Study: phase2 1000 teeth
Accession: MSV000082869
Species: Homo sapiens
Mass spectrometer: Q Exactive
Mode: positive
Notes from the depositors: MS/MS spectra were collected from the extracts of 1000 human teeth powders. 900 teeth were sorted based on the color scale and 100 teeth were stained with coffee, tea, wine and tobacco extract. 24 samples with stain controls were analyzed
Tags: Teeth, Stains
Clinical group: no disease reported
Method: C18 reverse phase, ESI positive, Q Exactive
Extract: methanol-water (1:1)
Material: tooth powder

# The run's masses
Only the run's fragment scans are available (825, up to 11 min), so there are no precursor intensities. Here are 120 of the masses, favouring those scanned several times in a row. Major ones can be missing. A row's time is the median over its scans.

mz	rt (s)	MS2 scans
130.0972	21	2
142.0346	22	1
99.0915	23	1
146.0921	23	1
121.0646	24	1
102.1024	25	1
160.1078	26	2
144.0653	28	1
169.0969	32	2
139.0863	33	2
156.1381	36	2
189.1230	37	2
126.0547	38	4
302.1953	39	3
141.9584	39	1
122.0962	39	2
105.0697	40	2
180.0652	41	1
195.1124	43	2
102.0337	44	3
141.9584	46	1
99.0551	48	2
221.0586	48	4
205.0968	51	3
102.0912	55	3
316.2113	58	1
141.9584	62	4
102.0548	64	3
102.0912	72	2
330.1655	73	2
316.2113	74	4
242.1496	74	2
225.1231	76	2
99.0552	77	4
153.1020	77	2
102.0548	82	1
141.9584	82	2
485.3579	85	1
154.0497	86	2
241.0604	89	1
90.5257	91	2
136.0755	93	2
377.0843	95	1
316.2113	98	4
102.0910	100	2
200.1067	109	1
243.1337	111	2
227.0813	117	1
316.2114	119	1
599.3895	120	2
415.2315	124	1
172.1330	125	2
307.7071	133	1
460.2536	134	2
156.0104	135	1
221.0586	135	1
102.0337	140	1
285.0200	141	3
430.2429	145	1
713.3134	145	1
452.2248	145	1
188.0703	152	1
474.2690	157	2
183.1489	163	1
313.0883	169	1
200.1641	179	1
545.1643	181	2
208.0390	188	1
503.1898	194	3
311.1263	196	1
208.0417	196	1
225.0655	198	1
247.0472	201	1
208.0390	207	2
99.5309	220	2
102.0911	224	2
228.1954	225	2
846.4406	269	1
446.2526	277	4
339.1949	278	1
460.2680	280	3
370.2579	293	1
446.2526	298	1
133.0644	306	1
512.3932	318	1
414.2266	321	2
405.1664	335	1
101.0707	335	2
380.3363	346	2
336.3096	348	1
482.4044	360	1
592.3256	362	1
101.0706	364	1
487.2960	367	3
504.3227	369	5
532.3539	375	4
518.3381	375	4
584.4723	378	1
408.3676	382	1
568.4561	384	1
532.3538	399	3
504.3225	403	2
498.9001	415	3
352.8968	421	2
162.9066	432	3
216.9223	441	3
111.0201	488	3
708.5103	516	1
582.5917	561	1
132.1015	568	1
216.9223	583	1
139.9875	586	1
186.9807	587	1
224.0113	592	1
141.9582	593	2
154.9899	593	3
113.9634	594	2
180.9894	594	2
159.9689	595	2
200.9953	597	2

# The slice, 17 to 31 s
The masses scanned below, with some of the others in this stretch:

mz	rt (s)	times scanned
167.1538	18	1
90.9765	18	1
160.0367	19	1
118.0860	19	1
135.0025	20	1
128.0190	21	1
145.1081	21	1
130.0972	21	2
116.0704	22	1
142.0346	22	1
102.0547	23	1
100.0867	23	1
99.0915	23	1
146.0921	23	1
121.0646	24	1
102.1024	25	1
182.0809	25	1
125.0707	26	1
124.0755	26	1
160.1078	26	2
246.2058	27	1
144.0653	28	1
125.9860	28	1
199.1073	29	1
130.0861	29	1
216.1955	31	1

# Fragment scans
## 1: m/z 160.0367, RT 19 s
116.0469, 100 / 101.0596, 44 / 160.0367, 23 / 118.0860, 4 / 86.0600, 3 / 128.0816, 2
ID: Best ion formula, uncertain: C7H7NNaO2+. Another ion of the same compound would help confirm this.
Peaks:
m/z 116.0469 C6H7NNa+ (loss of CO2)
m/z 160.0367 C7H7NNaO2+ precursor

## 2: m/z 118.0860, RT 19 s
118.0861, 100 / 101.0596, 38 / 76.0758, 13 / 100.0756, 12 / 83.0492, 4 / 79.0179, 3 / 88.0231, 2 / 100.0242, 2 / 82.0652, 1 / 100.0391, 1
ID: Composition C5H12NO2+; not identified further.
Peaks:
m/z 76.0758 C3H10NO+ (loss of C2H2O)
m/z 83.0492 C5H7O+ (loss of H2O + NH3)
m/z 100.0756 C5H10NO+ (loss of H2O)
m/z 101.0596 C5H9O2+ (loss of NH3)
m/z 118.0861 C5H12NO2+ precursor

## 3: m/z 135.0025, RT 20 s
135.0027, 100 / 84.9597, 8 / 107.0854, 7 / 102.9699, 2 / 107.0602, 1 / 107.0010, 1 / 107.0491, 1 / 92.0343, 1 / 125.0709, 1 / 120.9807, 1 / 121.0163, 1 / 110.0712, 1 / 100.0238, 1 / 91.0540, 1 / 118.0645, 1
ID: No annotation.

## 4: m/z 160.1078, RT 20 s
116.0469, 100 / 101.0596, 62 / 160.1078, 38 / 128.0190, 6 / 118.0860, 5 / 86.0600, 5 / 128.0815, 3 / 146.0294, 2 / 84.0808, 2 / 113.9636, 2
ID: Ion C6H14N3O2+, likely [M+H]+ of C6H13N3O2; structure open.

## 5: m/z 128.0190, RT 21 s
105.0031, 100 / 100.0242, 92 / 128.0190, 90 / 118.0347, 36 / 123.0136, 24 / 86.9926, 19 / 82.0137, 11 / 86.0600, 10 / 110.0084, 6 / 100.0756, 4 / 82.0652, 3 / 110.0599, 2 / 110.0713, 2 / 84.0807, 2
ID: Likely magnesium adduct ion: MgC3H6NO3+.

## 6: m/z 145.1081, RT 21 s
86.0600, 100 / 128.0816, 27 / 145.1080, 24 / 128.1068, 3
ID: Likely 4-guanidinobutanamide, NC(=O)CCCN=C(N)N (C5H12N4O, [M+H]+).
Peaks:
m/z 86.0600 C4H8NO+ (*CCCC(N)=O)
m/z 128.0816 C5H10N3O+ (loss of NH3)
m/z 145.1080 C5H13N4O+ precursor
Chance of each structure for C5H12N4O [M+H]+:
4-guanidinobutanamide, NC(=O)CCCN=C(N)N: 0.86
4-(hydrazinylmethylideneamino)butanamide, NN=CNCCCC(N)=O: 0.04
other: 0.10

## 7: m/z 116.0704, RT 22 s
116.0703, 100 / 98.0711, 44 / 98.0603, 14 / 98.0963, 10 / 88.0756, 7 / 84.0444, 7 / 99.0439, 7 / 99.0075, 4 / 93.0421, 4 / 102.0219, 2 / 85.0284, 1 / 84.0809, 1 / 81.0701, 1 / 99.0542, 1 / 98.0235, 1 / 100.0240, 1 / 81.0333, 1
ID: Composition C5H10NO2+; not identified further.

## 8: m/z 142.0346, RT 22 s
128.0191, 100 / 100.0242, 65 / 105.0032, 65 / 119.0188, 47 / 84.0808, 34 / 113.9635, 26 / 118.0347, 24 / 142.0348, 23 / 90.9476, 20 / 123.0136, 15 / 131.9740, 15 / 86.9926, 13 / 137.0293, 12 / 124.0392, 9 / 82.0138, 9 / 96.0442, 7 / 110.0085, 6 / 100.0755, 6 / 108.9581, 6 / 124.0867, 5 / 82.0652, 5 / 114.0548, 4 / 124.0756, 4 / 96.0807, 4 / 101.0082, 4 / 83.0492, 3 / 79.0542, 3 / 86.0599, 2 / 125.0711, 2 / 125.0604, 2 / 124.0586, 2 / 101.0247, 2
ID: Likely magnesium adduct ion: MgC4H8NO3+.

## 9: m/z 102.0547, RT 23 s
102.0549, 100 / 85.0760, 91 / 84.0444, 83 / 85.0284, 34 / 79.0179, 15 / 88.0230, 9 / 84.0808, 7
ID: Ion C4H8NO2+, likely [M+H]+ of C4H7NO2; structure open.
Peaks:
m/z 84.0444 C4H6NO+ (loss of H2O)
m/z 85.0284 C4H5O2+ (loss of NH3)
m/z 102.0549 C4H8NO2+ precursor
Chance of each structure:
4-aminobut-2-enoic acid, NCC=CC(=O)O as [M+H]+: 0.08
.gamma.-Amino-.beta.-hydroxybutyric acid, NCC(O)CC(=O)O as [M+H-H2O]+: 0.06
2-aminocyclopropane-1-carboxylic acid, NC1CC1C(=O)O as [M+H]+: 0.04
other: 0.82

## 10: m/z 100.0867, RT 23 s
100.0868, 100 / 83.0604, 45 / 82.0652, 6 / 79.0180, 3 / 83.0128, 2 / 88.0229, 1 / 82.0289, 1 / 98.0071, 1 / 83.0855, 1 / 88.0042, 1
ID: Ion C4H10N3+, likely [M+H]+ of C4H9N3; structure open. This scan alone may not settle the call.
Peaks:
m/z 83.0604 C4H7N2+ (loss of NH3)
m/z 100.0868 C4H10N3+ precursor

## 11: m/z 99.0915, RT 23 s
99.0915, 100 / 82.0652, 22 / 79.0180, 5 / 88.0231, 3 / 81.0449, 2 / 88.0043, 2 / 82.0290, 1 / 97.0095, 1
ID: Ion C5H11N2+, likely [M+H]+ of C5H10N2; structure open.
Peaks:
m/z 82.0652 C5H8N+ (loss of NH3)
m/z 99.0915 C5H11N2+ precursor
Chance of each structure for C5H10N2 [M+H]+:
5-aminopentanenitrile, N#CCCCCN: 0.08
3-methylbut-2-enimidamide, CC(C)=CC(=N)N: 0.04
other: 0.88

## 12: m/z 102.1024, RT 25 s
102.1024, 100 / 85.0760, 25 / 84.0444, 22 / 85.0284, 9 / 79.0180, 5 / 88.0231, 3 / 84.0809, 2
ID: Ion C4H12N3+, likely [M+H]+ of C4H11N3; structure open.

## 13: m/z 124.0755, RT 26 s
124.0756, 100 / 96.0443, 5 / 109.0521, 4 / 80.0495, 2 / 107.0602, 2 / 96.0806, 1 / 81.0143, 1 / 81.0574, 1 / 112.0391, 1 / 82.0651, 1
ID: Ion C7H10NO+, likely [M+H]+ of C7H9NO; structure open.
Peaks:
m/z 80.0495 C5H6N+ (loss of C2H4O)
m/z 82.0651 C5H8N+ (loss of C2H2O)
m/z 96.0443 C5H6NO+ (loss of C2H4)
m/z 96.0806 C6H10N+ (loss of CO)
m/z 109.0521 C6H7NO+•
m/z 124.0756 C7H10NO+ precursor

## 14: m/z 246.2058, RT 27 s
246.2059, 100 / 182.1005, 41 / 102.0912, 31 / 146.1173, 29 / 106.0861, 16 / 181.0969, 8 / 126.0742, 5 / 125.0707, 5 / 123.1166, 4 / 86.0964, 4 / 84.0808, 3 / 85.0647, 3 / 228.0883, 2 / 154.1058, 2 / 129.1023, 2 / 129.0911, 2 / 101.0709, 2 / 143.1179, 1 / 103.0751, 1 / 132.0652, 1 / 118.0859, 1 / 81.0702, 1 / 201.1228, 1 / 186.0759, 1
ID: Composition C13H28NO3+; not identified further.
Peaks:
m/z 84.0808 C5H10N+
m/z 85.0647 C5H9O+
m/z 86.0964 C5H12N+
m/z 102.0912 C5H12NO+
m/z 106.0861 C4H12NO2+
m/z 123.1166 C9H15+
m/z 146.1173 C7H16NO2+
m/z 246.2059 C13H28NO3+ precursor
Chance of each structure for C13H27NO3 [M+H]+:
CC1(C)CC(O)CC(C)(C)N1CCOCCO (in silico): 0.20
CC1(C)CC(OCCO)CC(C)(C)N1CCO: 0.07
other: 0.73

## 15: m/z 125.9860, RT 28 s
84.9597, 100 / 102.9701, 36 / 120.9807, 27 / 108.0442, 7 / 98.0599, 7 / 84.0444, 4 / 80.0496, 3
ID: Likely calcium adduct ion: CaC3H4NO2+.

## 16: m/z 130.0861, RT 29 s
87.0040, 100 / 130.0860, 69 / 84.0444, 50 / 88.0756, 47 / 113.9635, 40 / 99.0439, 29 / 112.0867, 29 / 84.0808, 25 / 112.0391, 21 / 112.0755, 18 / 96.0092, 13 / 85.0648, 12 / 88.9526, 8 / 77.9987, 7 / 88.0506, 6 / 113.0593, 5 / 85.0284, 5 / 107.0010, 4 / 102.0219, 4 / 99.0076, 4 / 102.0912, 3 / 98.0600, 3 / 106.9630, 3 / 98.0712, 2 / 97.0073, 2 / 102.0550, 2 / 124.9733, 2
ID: Ion C6H12NO2+, likely [M+H]+ of C6H11NO2; structure open.

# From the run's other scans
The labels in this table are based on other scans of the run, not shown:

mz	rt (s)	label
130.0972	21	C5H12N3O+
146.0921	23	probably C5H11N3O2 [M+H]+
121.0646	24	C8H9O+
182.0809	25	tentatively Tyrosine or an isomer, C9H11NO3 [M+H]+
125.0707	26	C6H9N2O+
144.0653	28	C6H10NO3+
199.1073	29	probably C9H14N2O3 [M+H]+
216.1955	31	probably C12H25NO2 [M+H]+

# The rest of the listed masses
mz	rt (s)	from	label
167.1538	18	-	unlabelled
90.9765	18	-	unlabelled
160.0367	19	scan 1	tentatively C7H7NNaO2+
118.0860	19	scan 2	C5H12NO2+
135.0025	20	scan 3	unlabelled
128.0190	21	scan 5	probably a magnesium adduct ion
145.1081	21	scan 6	likely 4-guanidinobutanamide, C5H12N4O [M+H]+
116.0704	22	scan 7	probably C5H10NO2+
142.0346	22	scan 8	probably a magnesium adduct ion
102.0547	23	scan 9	probably C4H7NO2 [M+H]+
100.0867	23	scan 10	probably C4H9N3 [M+H]+
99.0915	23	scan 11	probably C5H10N2 [M+H]+
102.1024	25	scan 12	probably C4H11N3 [M+H]+
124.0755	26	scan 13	probably C7H9NO [M+H]+
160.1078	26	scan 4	probably C6H13N3O2 [M+H]+
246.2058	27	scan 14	C13H28NO3+
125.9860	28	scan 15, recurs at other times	probably a calcium adduct ion (perhaps background, or a peak's tail)
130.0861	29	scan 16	probably C6H11NO2 [M+H]+